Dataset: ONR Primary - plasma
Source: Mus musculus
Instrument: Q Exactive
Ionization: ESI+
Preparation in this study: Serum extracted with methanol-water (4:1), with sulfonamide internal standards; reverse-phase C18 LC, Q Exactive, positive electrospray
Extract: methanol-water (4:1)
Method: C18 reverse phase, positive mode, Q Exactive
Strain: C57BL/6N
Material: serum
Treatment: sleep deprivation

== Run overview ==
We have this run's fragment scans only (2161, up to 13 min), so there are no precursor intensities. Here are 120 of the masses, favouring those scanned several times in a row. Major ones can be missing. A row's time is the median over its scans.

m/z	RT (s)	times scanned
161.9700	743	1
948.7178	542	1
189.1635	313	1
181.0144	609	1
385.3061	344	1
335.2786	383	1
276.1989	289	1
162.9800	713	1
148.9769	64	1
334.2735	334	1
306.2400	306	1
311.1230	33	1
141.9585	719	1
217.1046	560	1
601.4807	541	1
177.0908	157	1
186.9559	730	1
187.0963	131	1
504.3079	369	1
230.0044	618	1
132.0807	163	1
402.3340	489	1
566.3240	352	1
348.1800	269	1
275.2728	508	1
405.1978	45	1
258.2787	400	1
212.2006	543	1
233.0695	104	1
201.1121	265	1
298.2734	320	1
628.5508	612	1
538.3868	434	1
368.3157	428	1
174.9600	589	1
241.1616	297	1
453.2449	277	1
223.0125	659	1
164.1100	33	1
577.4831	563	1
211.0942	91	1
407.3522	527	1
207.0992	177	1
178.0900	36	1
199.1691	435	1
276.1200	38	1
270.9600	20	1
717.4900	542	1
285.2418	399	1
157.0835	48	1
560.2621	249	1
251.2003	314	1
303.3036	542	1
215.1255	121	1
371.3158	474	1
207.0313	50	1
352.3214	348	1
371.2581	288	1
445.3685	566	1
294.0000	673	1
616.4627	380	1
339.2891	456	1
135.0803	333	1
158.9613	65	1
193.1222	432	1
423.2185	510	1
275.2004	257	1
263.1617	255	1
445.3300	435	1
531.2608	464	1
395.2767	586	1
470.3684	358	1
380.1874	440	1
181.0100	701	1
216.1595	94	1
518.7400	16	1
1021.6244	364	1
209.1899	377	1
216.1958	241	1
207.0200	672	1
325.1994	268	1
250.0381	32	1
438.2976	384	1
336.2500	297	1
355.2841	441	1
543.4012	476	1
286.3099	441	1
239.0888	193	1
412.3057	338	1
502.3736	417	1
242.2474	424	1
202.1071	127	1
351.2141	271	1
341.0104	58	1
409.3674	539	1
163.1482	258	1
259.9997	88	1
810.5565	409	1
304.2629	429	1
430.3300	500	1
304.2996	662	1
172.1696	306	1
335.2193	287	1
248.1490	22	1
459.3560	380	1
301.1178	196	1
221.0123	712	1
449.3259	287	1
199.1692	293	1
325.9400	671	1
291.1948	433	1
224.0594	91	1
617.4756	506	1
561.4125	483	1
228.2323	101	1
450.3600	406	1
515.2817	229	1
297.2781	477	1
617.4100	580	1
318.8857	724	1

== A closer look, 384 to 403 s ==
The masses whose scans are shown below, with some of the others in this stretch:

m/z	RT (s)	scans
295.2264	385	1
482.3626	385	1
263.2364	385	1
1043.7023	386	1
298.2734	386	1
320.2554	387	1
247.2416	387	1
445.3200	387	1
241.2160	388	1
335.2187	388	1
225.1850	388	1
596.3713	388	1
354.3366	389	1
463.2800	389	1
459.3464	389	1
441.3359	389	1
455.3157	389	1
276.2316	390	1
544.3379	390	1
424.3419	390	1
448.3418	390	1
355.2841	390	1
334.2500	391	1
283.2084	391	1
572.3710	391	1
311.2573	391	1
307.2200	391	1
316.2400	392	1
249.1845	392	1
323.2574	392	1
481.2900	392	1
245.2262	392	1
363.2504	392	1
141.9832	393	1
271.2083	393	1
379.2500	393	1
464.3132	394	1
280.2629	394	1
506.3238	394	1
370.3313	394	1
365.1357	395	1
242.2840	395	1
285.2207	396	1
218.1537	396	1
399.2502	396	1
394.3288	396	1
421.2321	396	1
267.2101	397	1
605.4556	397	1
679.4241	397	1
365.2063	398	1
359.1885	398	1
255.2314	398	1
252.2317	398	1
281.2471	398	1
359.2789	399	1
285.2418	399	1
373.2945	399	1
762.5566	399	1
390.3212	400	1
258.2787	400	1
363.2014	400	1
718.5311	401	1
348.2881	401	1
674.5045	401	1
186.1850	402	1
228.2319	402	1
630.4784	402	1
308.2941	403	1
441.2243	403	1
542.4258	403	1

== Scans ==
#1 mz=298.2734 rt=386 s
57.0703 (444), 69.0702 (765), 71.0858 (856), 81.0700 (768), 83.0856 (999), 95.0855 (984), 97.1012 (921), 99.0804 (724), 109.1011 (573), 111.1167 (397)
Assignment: The ion is C18H36NO2+. (p = 1.00).
Peak formulas, by exact mass:
m/z 111.1167 C8H15+
m/z 109.1011 C8H13+
m/z 99.0804 C6H11O+
m/z 97.1012 C7H13+
m/z 95.0855 C7H11+
m/z 83.0856 C6H11+
m/z 81.0700 C6H9+
m/z 71.0858 C5H11+
m/z 69.0702 C5H9+
m/z 57.0703 C4H9+

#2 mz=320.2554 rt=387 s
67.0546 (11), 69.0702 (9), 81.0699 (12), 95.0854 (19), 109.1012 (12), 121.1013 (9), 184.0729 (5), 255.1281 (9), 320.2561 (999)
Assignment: The ion is C18H35NNaO2+. This ion alone may not settle the call. (p = 0.95).
Peak formulas, by exact mass:
m/z 320.2561 C18H35NNaO2+ (precursor)
m/z 121.1013 C9H13+
m/z 109.1012 C8H13+
m/z 95.0854 C7H11+
m/z 81.0699 C6H9+
m/z 69.0702 C5H9+
m/z 67.0546 C5H7+

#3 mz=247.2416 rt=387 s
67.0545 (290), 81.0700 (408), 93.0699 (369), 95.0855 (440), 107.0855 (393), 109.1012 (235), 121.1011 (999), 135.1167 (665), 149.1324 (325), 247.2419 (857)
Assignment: The ion is C18H31+. (p = 1.00).
Peak formulas, by exact mass:
m/z 247.2419 C18H31+ (precursor)
m/z 149.1324 C11H17+ (C7H14 lost)
m/z 135.1167 C10H15+
m/z 121.1011 C9H13+
m/z 109.1012 C8H13+
m/z 107.0855 C8H11+
m/z 95.0855 C7H11+
m/z 93.0699 C7H9+
m/z 81.0700 C6H9+
m/z 67.0545 C5H7+

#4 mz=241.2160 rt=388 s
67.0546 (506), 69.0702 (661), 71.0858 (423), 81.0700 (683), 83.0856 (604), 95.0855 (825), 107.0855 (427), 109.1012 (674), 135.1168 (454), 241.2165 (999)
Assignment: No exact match. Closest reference: FA 18:1 ([M+H]+ 283.2632), shifted by -42.0470 (-C3H6). 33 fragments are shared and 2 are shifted. That gives C15H28O2 ([M+H]+). Suggests C3H6 fewer (shorter chain). The scaffold is a hypothesis.
Peak formulas, by exact mass:
m/z 241.2165 C15H29O2+ (precursor)
m/z 109.1012 C8H13+
m/z 107.0855 C8H11+
m/z 95.0855 C7H11+
m/z 83.0856 C6H11+
m/z 81.0700 C6H9+
m/z 71.0858 C5H11+
m/z 69.0702 C5H9+
m/z 67.0546 C5H7+

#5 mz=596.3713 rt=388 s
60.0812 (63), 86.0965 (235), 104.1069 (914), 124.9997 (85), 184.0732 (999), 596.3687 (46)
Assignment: [M+H]+ of LPC 24:6, C32H54NO7P (rule-based lipid annotation).
Peak formulas, by exact mass:
m/z 596.3687 C32H55NO7P+ (precursor)
m/z 184.0732 C5H15NO4P+
m/z 124.9997 C2H6O4P+
m/z 104.1069 C5H14NO+
m/z 86.0965 C5H12N+
m/z 60.0812 C3H10N+

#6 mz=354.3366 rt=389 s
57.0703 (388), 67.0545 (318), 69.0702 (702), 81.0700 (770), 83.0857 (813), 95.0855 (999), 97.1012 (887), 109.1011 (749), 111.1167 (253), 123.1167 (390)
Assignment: The ion is C22H44NO2+. (p = 1.00).
Peak formulas, by exact mass:
m/z 123.1167 C9H15+
m/z 111.1167 C8H15+
m/z 109.1011 C8H13+
m/z 97.1012 C7H13+
m/z 95.0855 C7H11+
m/z 83.0857 C6H11+
m/z 81.0700 C6H9+
m/z 69.0702 C5H9+
m/z 67.0545 C5H7+
m/z 57.0703 C4H9+

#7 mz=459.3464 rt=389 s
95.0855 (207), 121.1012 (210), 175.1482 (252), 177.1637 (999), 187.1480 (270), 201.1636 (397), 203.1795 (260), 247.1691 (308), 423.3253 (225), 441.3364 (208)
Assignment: Ion C29H47O4+, likely [M+H]+ of C29H46O4; structure open. (p = 0.96). Likely class: Prenol lipids.
Peak formulas, by exact mass:
m/z 441.3364 C29H45O3+ (H2O lost)
m/z 423.3253 C29H43O2+ (2 H2O lost)
m/z 247.1691 C16H23O2+
m/z 203.1795 C15H23+
m/z 201.1636 C15H21+
m/z 187.1480 C14H19+
m/z 177.1637 C13H21+
m/z 175.1482 C13H19+
m/z 121.1012 C9H13+
m/z 95.0855 C7H11+

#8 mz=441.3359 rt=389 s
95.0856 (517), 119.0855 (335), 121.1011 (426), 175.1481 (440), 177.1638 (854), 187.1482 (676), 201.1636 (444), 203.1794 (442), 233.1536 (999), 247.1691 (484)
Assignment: Appears at about the same time as scan 7, and the two masses fit one molecule, C29H46O4, as [M+H]+ there and [M+H-H2O]+ here. That would make the ion C29H45O3+.
Peak formulas, by exact mass:
m/z 247.1691 C16H23O2+
m/z 233.1536 C15H21O2+
m/z 203.1794 C15H23+
m/z 201.1636 C15H21+
m/z 187.1482 C14H19+
m/z 177.1638 C13H21+
m/z 175.1481 C13H19+
m/z 121.1011 C9H13+
m/z 119.0855 C9H11+
m/z 95.0856 C7H11+

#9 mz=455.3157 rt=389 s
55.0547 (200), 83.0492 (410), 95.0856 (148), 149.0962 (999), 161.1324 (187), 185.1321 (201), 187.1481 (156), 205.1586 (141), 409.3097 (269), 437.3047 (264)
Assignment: The ion is C29H43O4+. (p = 0.97).
Peak formulas, by exact mass:
m/z 437.3047 C29H41O3+ (H2O lost)
m/z 409.3097 C28H41O2+ (CH2O2 lost)
m/z 205.1586 C14H21O+
m/z 187.1481 C14H19+
m/z 185.1321 C14H17+
m/z 161.1324 C12H17+
m/z 149.0962 C10H13O+
m/z 95.0856 C7H11+
m/z 83.0492 C5H7O+
m/z 55.0547 C4H7+

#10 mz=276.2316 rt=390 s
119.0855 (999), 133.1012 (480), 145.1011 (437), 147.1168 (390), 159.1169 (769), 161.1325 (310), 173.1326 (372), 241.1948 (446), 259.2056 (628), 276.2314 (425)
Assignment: Best ion formula, uncertain: C18H30NO+. (p = 0.78).
Peak formulas, by exact mass:
m/z 276.2314 C18H30NO+ (precursor)
m/z 259.2056 C18H27O+ (NH3 lost)
m/z 241.1948 C18H25+ (H2O + NH3 lost)
m/z 173.1326 C13H17+
m/z 161.1325 C12H17+
m/z 159.1169 C12H15+
m/z 147.1168 C11H15+
m/z 145.1011 C11H13+
m/z 133.1012 C10H13+
m/z 119.0855 C9H11+

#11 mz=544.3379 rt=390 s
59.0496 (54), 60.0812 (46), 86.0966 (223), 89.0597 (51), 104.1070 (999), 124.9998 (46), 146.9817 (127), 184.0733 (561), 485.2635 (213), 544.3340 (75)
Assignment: Lipid LPC 20:4 (C28H50NO7P, [M+H]+); chains and positions are not fixed. (p = 0.91).
Peak formulas, by exact mass:
m/z 544.3340 C28H51NO7P+ (precursor)
m/z 184.0733 C5H15NO4P+
m/z 124.9998 C2H6O4P+
m/z 104.1070 C5H14NO+
m/z 86.0966 C5H12N+
m/z 60.0812 C3H10N+
m/z 59.0496 C3H7O+

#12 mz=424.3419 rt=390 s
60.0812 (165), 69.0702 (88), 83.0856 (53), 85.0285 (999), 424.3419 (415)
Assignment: The ion is C25H46NO4+. (p = 1.00).
Peak formulas, by exact mass:
m/z 424.3419 C25H46NO4+ (precursor)
m/z 85.0285 C4H5O2+
m/z 83.0856 C6H11+
m/z 69.0702 C5H9+
m/z 60.0812 C3H10N+

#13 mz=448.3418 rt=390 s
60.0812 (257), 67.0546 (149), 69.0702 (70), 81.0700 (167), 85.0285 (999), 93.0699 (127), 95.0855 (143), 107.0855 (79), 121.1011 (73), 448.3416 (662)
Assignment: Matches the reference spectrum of CAR 20:4: C27H45NO4, ion [M+H]+. The chain is known only by its carbons and double bonds.
Peak formulas, by exact mass:
m/z 448.3416 C27H46NO4+ (precursor)
m/z 121.1011 C9H13+
m/z 107.0855 C8H11+
m/z 95.0855 C7H11+
m/z 93.0699 C7H9+
m/z 85.0285 C4H5O2+
m/z 81.0700 C6H9+
m/z 69.0702 C5H9+
m/z 67.0546 C5H7+
m/z 60.0812 C3H10N+

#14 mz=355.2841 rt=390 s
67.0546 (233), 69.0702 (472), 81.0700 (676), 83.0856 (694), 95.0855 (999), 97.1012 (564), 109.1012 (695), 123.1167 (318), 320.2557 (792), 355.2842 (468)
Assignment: The ion is C21H39O4+. (p = 1.00).
Peak formulas, by exact mass:
m/z 355.2842 C21H39O4+ (precursor)
m/z 123.1167 C9H15+
m/z 109.1012 C8H13+
m/z 97.1012 C7H13+
m/z 95.0855 C7H11+
m/z 83.0856 C6H11+
m/z 81.0700 C6H9+
m/z 69.0702 C5H9+
m/z 67.0546 C5H7+

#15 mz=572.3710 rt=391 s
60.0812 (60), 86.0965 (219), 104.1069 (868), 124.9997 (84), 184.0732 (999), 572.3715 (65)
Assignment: lysophosphatidylcholine; LPC 22:4; C30H54NO7P; [M+H]+.
Peak formulas, by exact mass:
m/z 572.3715 C30H55NO7P+ (precursor)
m/z 184.0732 C5H15NO4P+
m/z 124.9997 C2H6O4P+
m/z 104.1069 C5H14NO+
m/z 86.0965 C5H12N+
m/z 60.0812 C3H10N+

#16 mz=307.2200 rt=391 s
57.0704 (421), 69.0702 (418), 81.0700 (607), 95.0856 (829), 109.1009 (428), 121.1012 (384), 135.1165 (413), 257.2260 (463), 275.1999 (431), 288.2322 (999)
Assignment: Small ions: 135.1165 C10H15+, 121.1012 C9H13+, 109.1009 C8H13+, 95.0856 C7H11+, 81.0700 C6H9+, 69.0702 C5H9+, 57.0704 C4H9+.

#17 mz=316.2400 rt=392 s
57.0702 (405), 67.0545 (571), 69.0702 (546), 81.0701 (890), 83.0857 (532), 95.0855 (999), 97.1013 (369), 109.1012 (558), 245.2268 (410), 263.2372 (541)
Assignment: Small ions: 109.1012 C8H13+, 97.1013 C7H13+, 95.0855 C7H11+, 83.0857 C6H11+, 81.0701 C6H9+, 69.0702 C5H9+, 67.0545 C5H7+, 57.0702 C4H9+.

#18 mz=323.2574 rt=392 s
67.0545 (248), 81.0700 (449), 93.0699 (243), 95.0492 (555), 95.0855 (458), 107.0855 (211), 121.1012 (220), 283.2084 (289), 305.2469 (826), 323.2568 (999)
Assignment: The ion is C20H35O3+. (p = 1.00).
Peak formulas, by exact mass:
m/z 323.2568 C20H35O3+ (precursor)
m/z 305.2469 C20H33O2+ (H2O lost)
m/z 121.1012 C9H13+
m/z 107.0855 C8H11+
m/z 95.0855 C7H11+
m/z 95.0492 C6H7O+
m/z 93.0699 C7H9+
m/z 81.0700 C6H9+
m/z 67.0545 C5H7+

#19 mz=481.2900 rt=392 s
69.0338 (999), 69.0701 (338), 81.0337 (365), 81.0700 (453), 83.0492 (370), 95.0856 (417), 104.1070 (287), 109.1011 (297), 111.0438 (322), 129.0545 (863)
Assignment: Candidate ion formulas, none certain: C25H41N2O7+ 0.86. If right, neutral C25H40N2O7, [M+H]+. If C25H41N2O7+: fragment formulas: 129.0545 C6H9O3+, 111.0438 C6H7O2+, 109.1011 C8H13+, 104.1070 C5H14NO+, 95.0856 C7H11+, 83.0492 C5H7O+, 81.0700 C6H9+, 81.0337 C5H5O+, 69.0701 C5H9+, 69.0338 C4H5O+.

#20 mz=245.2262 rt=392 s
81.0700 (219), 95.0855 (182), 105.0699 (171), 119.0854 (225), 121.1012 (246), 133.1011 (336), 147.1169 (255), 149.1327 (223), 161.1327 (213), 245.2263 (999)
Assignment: The ion is C18H29+. (p = 1.00).
Peak formulas, by exact mass:
m/z 245.2263 C18H29+ (precursor)
m/z 161.1327 C12H17+ (C6H12 lost)
m/z 149.1327 C11H17+ (C7H12 lost)
m/z 147.1169 C11H15+ (C7H14 lost)
m/z 133.1011 C10H13+
m/z 121.1012 C9H13+
m/z 119.0854 C9H11+
m/z 105.0699 C8H9+
m/z 95.0855 C7H11+
m/z 81.0700 C6H9+

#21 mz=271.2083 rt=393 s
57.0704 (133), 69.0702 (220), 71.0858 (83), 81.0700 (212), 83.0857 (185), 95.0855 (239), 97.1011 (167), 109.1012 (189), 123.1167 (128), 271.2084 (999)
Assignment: Formula C16H30OS ([M+H]+), rings plus double bonds: 2. No structure assigned.
Peak formulas, by exact mass:
m/z 271.2084 C16H31OS+ (precursor)
m/z 123.1167 C9H15+
m/z 109.1012 C8H13+
m/z 97.1011 C7H13+
m/z 95.0855 C7H11+
m/z 83.0857 C6H11+
m/z 81.0700 C6H9+
m/z 71.0858 C5H11+
m/z 69.0702 C5H9+
m/z 57.0704 C4H9+

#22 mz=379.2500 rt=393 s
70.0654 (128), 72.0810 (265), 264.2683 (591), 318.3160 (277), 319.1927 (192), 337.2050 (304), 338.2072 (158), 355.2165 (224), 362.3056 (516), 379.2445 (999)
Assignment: Small ions: 72.0810 C4H10N+, 70.0654 C4H8N+. Often a marker: 70.0654 (proline immonium); isomers are possible.

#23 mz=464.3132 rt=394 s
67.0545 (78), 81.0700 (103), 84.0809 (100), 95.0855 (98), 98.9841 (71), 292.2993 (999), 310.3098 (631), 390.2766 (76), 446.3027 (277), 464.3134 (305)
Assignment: Ion C23H47NO6P+, likely [M+H]+ of C23H46NO6P; structure open. (p = 0.97).
Peak formulas, by exact mass:
m/z 464.3134 C23H47NO6P+ (precursor)
m/z 446.3027 C23H45NO5P+ (H2O lost)
m/z 390.2766 C20H41NO4P+ (C3H6O2 lost)
m/z 310.3098 C20H40NO+
m/z 292.2993 C20H38N+
m/z 98.9841 H4O4P+
m/z 95.0855 C7H11+
m/z 84.0809 C5H10N+
m/z 81.0700 C6H9+
m/z 67.0545 C5H7+
Chance of each structure for C23H46NO6P [M+H]+:
CCCCCC=CCC=CCCCCCCCCNCCOP(=O)(O)OCC(O)CO (in silico): 13%
something else: 87%

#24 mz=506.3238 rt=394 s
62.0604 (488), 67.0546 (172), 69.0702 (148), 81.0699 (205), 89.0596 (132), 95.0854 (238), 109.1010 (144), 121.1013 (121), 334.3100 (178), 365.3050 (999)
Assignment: Fragments are those of a lysophosphatidylethanolamine. Mass fits LPE 20:2, C25H48NO7P, as [M+H]+.
Peak formulas, by exact mass:
m/z 365.3050 C23H41O3+
m/z 334.3100 C22H40NO+
m/z 121.1013 C9H13+
m/z 109.1010 C8H13+
m/z 95.0854 C7H11+
m/z 81.0699 C6H9+
m/z 69.0702 C5H9+
m/z 67.0546 C5H7+
m/z 62.0604 C2H8NO+

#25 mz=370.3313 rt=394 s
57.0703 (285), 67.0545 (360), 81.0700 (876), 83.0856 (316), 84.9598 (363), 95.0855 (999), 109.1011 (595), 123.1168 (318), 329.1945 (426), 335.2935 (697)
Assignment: Ion C22H44NO3+, likely [M+H]+ of C22H43NO3; structure open. (p = 0.80).
Peak formulas, by exact mass:
m/z 335.2935 C22H39O2+ (H2O + NH3 lost)
m/z 123.1168 C9H15+
m/z 109.1011 C8H13+
m/z 95.0855 C7H11+
m/z 83.0856 C6H11+
m/z 81.0700 C6H9+
m/z 67.0545 C5H7+
m/z 57.0703 C4H9+

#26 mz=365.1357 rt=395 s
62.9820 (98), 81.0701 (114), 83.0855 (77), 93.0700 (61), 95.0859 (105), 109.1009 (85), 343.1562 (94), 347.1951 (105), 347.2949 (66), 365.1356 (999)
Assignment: Small ions: 109.1009 C8H13+, 95.0859 C7H11+, 93.0700 C7H9+, 83.0855 C6H11+, 81.0701 C6H9+.

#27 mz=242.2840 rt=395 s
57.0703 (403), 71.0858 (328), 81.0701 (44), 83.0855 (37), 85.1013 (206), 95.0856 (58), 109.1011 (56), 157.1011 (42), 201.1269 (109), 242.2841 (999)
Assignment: The ion is C16H36N+. (p = 1.00). Likely class: Organonitrogen compounds.
Peak formulas, by exact mass:
m/z 242.2841 C16H36N+ (precursor)
m/z 85.1013 C6H13+
m/z 83.0855 C6H11+
m/z 71.0858 C5H11+
m/z 57.0703 C4H9+

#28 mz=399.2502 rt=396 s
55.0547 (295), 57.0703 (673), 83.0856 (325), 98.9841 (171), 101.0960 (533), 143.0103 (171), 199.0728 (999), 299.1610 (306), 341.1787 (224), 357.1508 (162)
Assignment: Tri(butoxyethyl)phosphate, CCCCOCCOP(=O)(OCCOCCCC)OCCOCCCC; C18H39O7P, [M+H]+. No standard was run. (p = 0.95). Likely class: Organic phosphoric acids and derivatives.
Peak formulas, by exact mass:
m/z 299.1610 C12H28O6P+ (piece *OP(=O)(OCCOCCCC)OCCOCCCC)
m/z 199.0728 C6H16O5P+
m/z 143.0103 C2H8O5P+
m/z 101.0960 C6H13O+ (piece *CCOCCCC)
m/z 98.9841 H4O4P+
m/z 83.0856 C6H11+
m/z 57.0703 C4H9+ (piece *CCCC)
m/z 55.0547 C4H7+
Chance of each structure for C18H39O7P [M+H]+:
Tri(butoxyethyl)phosphate, CCCCOCCOP(=O)(OCCOCCCC)OCCOCCCC: 95%
something else: 5%

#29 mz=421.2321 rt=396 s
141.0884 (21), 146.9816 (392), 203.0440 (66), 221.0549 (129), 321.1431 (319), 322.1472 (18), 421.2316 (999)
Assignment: Elutes with scan 28, and the two masses fit one molecule, C18H39O7P, as [M+H]+ there and [M+Na]+ here. The ion is then C18H39NaO7P+.
Peak formulas, by exact mass:
m/z 421.2316 C18H39NaO7P+ (precursor)
m/z 321.1431 C12H27NaO6P+
m/z 221.0549 C6H15NaO5P+
m/z 203.0440 C6H13NaO4P+
m/z 146.9816 C2H5NaO4P+
m/z 141.0884 C6H14NaO2+
Chance of each structure for C18H39O7P [M+Na]+:
Tri(butoxyethyl)phosphate, CCCCOCCOP(=O)(OCCOCCCC)OCCOCCCC: 17%
something else: 83%

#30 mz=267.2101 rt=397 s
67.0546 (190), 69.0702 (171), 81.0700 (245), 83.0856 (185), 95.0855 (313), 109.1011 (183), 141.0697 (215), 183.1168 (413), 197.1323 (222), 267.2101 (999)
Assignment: The ion is C20H27+. (p = 0.91).
Peak formulas, by exact mass:
m/z 267.2101 C20H27+ (precursor)
m/z 197.1323 C15H17+ (C5H10 lost)
m/z 183.1168 C14H15+ (C6H12 lost)
m/z 141.0697 C11H9+
m/z 109.1011 C8H13+
m/z 95.0855 C7H11+
m/z 83.0856 C6H11+
m/z 81.0700 C6H9+
m/z 69.0702 C5H9+
m/z 67.0546 C5H7+

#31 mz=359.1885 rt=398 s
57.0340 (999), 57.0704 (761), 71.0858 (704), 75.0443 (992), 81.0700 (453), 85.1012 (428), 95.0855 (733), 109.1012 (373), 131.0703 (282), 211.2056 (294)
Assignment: Candidate ion formulas, none certain: C18H31O5S+ 0.50. If C18H31O5S+: assigned ions: 211.2056 C14H27O+, 131.0703 C6H11O3+, 109.1012 C8H13+, 95.0855 C7H11+, 85.1012 C6H13+, 81.0700 C6H9+, 75.0443 C3H7O2+, 71.0858 C5H11+, 57.0704 C4H9+, 57.0340 C3H5O+.

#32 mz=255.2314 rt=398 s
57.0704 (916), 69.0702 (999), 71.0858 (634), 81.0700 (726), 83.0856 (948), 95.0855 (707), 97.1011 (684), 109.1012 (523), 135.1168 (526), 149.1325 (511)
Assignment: The ion is C16H31O2+. (p = 1.00). Likely class: Fatty Acyls.
Peak formulas, by exact mass:
m/z 135.1168 C10H15+
m/z 109.1012 C8H13+
m/z 97.1011 C7H13+
m/z 95.0855 C7H11+
m/z 83.0856 C6H11+
m/z 81.0700 C6H9+
m/z 71.0858 C5H11+
m/z 69.0702 C5H9+
m/z 57.0704 C4H9+

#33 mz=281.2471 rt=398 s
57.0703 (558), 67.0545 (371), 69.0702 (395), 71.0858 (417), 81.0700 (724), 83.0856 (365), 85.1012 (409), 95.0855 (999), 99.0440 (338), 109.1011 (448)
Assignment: The ion is C18H33O2+. (p = 1.00).
Peak formulas, by exact mass:
m/z 109.1011 C8H13+
m/z 99.0440 C5H7O2+
m/z 95.0855 C7H11+
m/z 85.1012 C6H13+
m/z 83.0856 C6H11+
m/z 81.0700 C6H9+
m/z 71.0858 C5H11+
m/z 69.0702 C5H9+
m/z 67.0545 C5H7+
m/z 57.0703 C4H9+

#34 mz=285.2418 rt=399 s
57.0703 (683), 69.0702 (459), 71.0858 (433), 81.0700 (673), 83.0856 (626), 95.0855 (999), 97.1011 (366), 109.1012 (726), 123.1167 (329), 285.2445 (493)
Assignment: The ion is C17H33O3+. (p = 1.00). Likely class: Glycerolipids. May be an in-source fragment.
Peak formulas, by exact mass:
m/z 285.2445 C17H33O3+ (precursor)
m/z 123.1167 C9H15+
m/z 109.1012 C8H13+
m/z 97.1011 C7H13+
m/z 95.0855 C7H11+
m/z 83.0856 C6H11+
m/z 81.0700 C6H9+
m/z 71.0858 C5H11+
m/z 69.0702 C5H9+
m/z 57.0703 C4H9+

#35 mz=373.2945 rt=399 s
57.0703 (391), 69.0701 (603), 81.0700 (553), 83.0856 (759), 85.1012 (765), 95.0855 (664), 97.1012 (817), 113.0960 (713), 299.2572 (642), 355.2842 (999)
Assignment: Tentatively the lipid MG 18:1;O (C21H40O5, [M+H]+). (p = 0.66).
Peak formulas, by exact mass:
m/z 355.2842 C21H39O4+ (H2O lost)
m/z 299.2572 C18H35O3+ (C3H6O2 lost)
m/z 113.0960 C7H13O+
m/z 97.1012 C7H13+
m/z 95.0855 C7H11+
m/z 85.1012 C6H13+
m/z 83.0856 C6H11+
m/z 81.0700 C6H9+
m/z 69.0701 C5H9+
m/z 57.0703 C4H9+

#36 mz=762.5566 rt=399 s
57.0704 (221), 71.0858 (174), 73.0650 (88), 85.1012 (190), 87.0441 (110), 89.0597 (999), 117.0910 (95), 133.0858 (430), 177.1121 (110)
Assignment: Ion C37H80NO14+, likely [M+NH4]+ of C37H76O14; structure open. (p = 0.88). Likely class: Organooxygen compounds.
Peak formulas, by exact mass:
m/z 177.1121 C8H17O4+
m/z 133.0858 C6H13O3+
m/z 117.0910 C6H13O2+
m/z 89.0597 C4H9O2+
m/z 87.0441 C4H7O2+
m/z 85.1012 C6H13+
m/z 73.0650 C4H9O+
m/z 71.0858 C5H11+
m/z 57.0704 C4H9+
Chance of each structure for C37H76O14 [M+NH4]+:
CCCCCCCCCCCOCCOCCOCCOCCOCCOCCOCCOCCOCCOCCOCCOCCOCCO: 46%
something else: 54%

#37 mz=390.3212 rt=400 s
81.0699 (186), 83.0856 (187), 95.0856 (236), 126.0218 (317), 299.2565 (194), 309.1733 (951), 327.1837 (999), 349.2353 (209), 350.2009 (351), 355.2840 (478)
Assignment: Elutes with scan 35, and the two masses fit one molecule, C21H40O5, as [M+H]+ there and [M+NH4]+ here. That would make the ion C21H44NO5+.

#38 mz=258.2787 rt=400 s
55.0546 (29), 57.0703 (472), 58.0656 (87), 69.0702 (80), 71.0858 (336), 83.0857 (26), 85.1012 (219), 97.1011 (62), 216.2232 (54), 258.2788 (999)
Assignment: Ion C16H36NO+, likely [M+H]+ of C16H35NO; structure open. (p = 0.94).
Peak formulas, by exact mass:
m/z 258.2788 C16H36NO+ (precursor)
m/z 97.1011 C7H13+
m/z 85.1012 C6H13+
m/z 83.0857 C6H11+
m/z 71.0858 C5H11+
m/z 69.0702 C5H9+
m/z 58.0656 C3H8N+
m/z 57.0703 C4H9+
m/z 55.0546 C4H7+

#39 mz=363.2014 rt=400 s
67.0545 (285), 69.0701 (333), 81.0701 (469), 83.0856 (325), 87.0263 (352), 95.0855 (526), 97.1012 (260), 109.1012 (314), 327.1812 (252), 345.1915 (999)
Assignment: Neutral losses: H2O to 345.1915, 2 H2O to 327.1812. Candidate ion formulas, none certain: C17H31O8+ 0.88. If right, neutral C17H30O8, [M+H]+. If C17H31O8+: fragment formulas: 345.1915 C17H29O7+, 327.1812 C17H27O6+, 109.1012 C8H13+, 97.1012 C7H13+, 95.0855 C7H11+, 83.0856 C6H11+, 81.0701 C6H9+, 69.0701 C5H9+, 67.0545 C5H7+. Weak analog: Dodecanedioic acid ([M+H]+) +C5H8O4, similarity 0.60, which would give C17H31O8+.

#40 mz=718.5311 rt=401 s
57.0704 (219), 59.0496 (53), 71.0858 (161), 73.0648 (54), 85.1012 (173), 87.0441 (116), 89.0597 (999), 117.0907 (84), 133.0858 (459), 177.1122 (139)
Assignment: Ion C35H76NO13+, likely [M+NH4]+ of C35H72O13; structure open. (p = 0.99). Likely class: Organooxygen compounds.
Peak formulas, by exact mass:
m/z 177.1122 C8H17O4+
m/z 133.0858 C6H13O3+
m/z 117.0907 C6H13O2+
m/z 89.0597 C4H9O2+
m/z 87.0441 C4H7O2+
m/z 85.1012 C6H13+
m/z 73.0648 C4H9O+
m/z 71.0858 C5H11+
m/z 59.0496 C3H7O+
m/z 57.0704 C4H9+
Chance of each structure for C35H72O13 [M+NH4]+:
CCCCCCCCCCCOCCOCCOCCOCCOCCOCCOCCOCCOCCOCCOCCOCCO: 48%
something else: 52%

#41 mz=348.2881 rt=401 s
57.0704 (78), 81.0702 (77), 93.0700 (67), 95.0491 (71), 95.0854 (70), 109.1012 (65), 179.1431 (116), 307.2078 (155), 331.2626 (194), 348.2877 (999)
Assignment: Best ion formula, uncertain: C22H38NO2+. (p = 0.88).
Peak formulas, by exact mass:
m/z 348.2877 C22H38NO2+ (precursor)
m/z 331.2626 C22H35O2+ (NH3 lost)
m/z 179.1431 C12H19O+
m/z 109.1012 C8H13+
m/z 95.0854 C7H11+
m/z 95.0491 C6H7O+
m/z 93.0700 C7H9+
m/z 81.0702 C6H9+
m/z 57.0704 C4H9+

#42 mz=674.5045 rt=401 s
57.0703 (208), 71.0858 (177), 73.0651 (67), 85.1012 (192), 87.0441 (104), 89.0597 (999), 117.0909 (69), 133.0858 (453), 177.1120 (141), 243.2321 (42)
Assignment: Tentatively CCCCCCCCCCCOCCOCCOCCOCCOCCOCCOCCOCCOCCOCCOCCO or a related isomer (C33H68O12, [M+NH4]+). (p = 0.66). Likely class: Organooxygen compounds.
Peak formulas, by exact mass:
m/z 243.2321 C15H31O2+
m/z 177.1120 C8H17O4+
m/z 133.0858 C6H13O3+
m/z 117.0909 C6H13O2+
m/z 89.0597 C4H9O2+
m/z 87.0441 C4H7O2+
m/z 85.1012 C6H13+
m/z 73.0651 C4H9O+
m/z 71.0858 C5H11+
m/z 57.0703 C4H9+

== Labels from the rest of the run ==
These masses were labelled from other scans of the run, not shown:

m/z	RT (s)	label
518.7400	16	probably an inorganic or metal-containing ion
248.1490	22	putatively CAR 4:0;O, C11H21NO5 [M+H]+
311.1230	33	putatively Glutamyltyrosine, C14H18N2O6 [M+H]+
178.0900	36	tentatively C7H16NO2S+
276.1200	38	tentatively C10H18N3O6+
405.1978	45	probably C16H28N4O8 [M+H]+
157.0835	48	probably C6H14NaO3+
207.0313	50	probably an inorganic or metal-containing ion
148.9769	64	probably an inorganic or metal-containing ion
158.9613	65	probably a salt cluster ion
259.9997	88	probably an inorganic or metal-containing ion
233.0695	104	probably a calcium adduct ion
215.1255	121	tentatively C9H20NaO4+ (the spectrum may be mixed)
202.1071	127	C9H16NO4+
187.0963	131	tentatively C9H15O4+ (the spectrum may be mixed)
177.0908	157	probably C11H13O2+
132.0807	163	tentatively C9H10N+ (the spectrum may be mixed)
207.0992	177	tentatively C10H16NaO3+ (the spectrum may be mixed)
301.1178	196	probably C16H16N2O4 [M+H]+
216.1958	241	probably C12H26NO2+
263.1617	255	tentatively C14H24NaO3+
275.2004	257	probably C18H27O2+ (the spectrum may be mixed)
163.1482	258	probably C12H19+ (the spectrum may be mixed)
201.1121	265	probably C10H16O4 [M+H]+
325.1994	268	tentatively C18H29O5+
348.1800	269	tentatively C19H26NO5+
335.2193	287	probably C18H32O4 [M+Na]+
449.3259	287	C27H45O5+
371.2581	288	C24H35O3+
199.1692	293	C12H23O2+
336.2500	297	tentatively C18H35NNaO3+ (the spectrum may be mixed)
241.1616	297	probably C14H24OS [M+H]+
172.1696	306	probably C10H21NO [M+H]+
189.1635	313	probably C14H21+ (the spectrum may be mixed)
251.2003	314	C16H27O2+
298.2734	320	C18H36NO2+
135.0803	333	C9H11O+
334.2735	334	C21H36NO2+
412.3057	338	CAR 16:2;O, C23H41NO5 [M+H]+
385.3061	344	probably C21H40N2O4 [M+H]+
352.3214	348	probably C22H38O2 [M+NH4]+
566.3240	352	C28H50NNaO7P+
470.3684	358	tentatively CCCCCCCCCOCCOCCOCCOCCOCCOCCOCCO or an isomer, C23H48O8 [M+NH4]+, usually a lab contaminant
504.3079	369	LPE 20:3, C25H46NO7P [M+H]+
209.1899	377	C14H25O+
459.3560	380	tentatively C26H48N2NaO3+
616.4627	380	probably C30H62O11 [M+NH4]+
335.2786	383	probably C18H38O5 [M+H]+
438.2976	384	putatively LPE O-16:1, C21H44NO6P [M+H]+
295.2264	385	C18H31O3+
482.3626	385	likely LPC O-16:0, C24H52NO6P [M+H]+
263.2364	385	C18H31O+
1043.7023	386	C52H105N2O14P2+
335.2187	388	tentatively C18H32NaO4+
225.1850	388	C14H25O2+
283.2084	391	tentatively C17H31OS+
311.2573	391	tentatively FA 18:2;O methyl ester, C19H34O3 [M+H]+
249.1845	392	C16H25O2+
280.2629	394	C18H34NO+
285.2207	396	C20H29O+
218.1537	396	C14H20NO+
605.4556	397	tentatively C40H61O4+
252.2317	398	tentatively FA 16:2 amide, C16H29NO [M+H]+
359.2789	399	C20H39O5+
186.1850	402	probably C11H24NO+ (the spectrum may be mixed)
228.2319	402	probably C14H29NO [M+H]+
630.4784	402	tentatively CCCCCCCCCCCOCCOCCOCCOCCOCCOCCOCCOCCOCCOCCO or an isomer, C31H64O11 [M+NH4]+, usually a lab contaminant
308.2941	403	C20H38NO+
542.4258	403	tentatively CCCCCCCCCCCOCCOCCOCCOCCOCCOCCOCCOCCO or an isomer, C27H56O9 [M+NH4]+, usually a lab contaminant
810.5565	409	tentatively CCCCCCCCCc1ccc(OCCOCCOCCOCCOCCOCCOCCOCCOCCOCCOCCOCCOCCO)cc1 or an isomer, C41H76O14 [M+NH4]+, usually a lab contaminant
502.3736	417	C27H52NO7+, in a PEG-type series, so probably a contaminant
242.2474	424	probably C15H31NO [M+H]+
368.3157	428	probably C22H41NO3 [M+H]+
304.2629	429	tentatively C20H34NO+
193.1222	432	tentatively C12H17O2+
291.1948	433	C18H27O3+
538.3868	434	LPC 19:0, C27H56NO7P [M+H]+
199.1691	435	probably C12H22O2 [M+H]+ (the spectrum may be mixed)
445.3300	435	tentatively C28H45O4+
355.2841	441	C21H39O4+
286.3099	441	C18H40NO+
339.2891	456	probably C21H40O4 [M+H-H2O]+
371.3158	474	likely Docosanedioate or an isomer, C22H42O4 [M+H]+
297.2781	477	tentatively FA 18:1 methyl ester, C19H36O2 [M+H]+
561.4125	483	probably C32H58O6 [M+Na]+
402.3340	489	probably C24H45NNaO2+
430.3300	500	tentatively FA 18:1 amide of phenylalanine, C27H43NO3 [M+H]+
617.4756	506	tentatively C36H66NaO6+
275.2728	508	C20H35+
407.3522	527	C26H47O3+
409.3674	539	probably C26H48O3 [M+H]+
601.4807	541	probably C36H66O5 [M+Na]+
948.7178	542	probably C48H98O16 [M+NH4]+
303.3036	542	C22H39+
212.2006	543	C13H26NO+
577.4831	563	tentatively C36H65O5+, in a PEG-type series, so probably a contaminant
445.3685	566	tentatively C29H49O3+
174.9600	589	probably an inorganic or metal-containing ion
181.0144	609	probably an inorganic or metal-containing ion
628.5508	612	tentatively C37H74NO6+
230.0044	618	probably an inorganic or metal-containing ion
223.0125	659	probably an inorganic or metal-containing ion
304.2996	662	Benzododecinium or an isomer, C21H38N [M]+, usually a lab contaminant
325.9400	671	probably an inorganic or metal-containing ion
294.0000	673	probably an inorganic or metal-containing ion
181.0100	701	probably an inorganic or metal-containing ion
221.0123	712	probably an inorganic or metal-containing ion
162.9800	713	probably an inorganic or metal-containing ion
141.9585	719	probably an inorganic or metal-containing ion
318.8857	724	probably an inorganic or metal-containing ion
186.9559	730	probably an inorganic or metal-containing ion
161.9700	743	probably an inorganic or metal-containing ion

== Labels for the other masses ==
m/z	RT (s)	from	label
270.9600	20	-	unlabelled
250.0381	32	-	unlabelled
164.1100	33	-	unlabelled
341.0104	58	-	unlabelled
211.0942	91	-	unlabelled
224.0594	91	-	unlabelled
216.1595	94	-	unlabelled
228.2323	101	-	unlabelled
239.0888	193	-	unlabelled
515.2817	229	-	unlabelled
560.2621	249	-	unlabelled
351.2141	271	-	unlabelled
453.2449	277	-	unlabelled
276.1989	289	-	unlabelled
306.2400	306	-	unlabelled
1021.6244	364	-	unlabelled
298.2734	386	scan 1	C18H36NO2+
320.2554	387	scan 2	probably C18H35NNaO2+
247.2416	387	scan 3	C18H31+
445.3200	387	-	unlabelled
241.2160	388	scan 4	probably C15H28O2 [M+H]+
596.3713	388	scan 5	LPC 24:6, C32H54NO7P [M+H]+
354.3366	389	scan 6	C22H44NO2+
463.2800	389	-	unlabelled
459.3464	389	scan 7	probably C29H46O4 [M+H]+
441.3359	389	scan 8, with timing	probably [M+H-H2O]+ of the molecule that gives 459.3464 (C29H46O4)
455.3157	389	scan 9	C29H43O4+
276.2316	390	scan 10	tentatively C18H30NO+
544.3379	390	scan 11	LPC 20:4, C28H50NO7P [M+H]+
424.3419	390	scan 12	C25H46NO4+
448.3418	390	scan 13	putatively CAR 20:4, C27H45NO4 [M+H]+
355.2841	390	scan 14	C21H39O4+
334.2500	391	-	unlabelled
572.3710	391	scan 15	LPC 22:4, C30H54NO7P [M+H]+
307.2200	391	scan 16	unlabelled
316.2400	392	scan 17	unlabelled
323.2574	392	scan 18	C20H35O3+
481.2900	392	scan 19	unlabelled
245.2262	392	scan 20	C18H29+
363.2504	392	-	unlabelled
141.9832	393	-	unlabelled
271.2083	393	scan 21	probably C16H30OS [M+H]+
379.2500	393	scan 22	unlabelled
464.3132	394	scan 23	probably C23H46NO6P [M+H]+
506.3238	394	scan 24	LPE 20:2, C25H48NO7P [M+H]+
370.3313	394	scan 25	probably C22H43NO3 [M+H]+
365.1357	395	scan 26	unlabelled
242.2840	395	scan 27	C16H36N+
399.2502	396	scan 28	Tri(butoxyethyl)phosphate, C18H39O7P [M+H]+, usually a lab contaminant
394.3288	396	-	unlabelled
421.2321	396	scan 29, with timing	probably [M+Na]+ of the molecule that gives 399.2502 (Tri(butoxyethyl)phosphate), usually a lab contaminant
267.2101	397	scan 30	C20H27+
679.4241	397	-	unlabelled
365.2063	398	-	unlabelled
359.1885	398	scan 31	unlabelled
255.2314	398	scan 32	C16H31O2+
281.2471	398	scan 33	C18H33O2+
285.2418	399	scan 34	C17H33O3+
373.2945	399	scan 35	tentatively MG 18:1;O, C21H40O5 [M+H]+
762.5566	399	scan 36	probably C37H76O14 [M+NH4]+, in a PEG-type series, so probably a contaminant
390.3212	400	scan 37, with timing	probably [M+NH4]+ of the molecule that gives 373.2945 (tentatively MG 18:1;O)
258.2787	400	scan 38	probably C16H35NO [M+H]+
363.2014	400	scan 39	unlabelled
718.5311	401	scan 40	probably C35H72O13 [M+NH4]+, in a PEG-type series, so probably a contaminant
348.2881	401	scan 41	tentatively C22H38NO2+
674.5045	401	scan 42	tentatively CCCCCCCCCCCOCCOCCOCCOCCOCCOCCOCCOCCOCCOCCOCCO or an isomer, C33H68O12 [M+NH4]+, usually a lab contaminant
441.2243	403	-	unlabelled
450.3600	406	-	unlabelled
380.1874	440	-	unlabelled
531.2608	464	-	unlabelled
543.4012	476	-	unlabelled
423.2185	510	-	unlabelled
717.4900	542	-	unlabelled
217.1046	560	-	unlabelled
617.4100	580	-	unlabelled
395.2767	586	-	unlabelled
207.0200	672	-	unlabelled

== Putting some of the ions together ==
- At 389 s, 2 masses probably come from one molecule, C29H46O4: 459.3464 [M+H]+ and 441.3359 [M+H-H2O]+.
- At 396 s, 2 masses probably come from one molecule, Tri(butoxyethyl)phosphate (C18H39O7P), usually a lab contaminant: 399.2502 [M+H]+ and 421.2321 [M+Na]+.
- At 399 s, 2 masses probably come from one molecule, tentatively MG 18:1;O (C21H40O5): 373.2945 [M+H]+ and 390.3212 [M+NH4]+.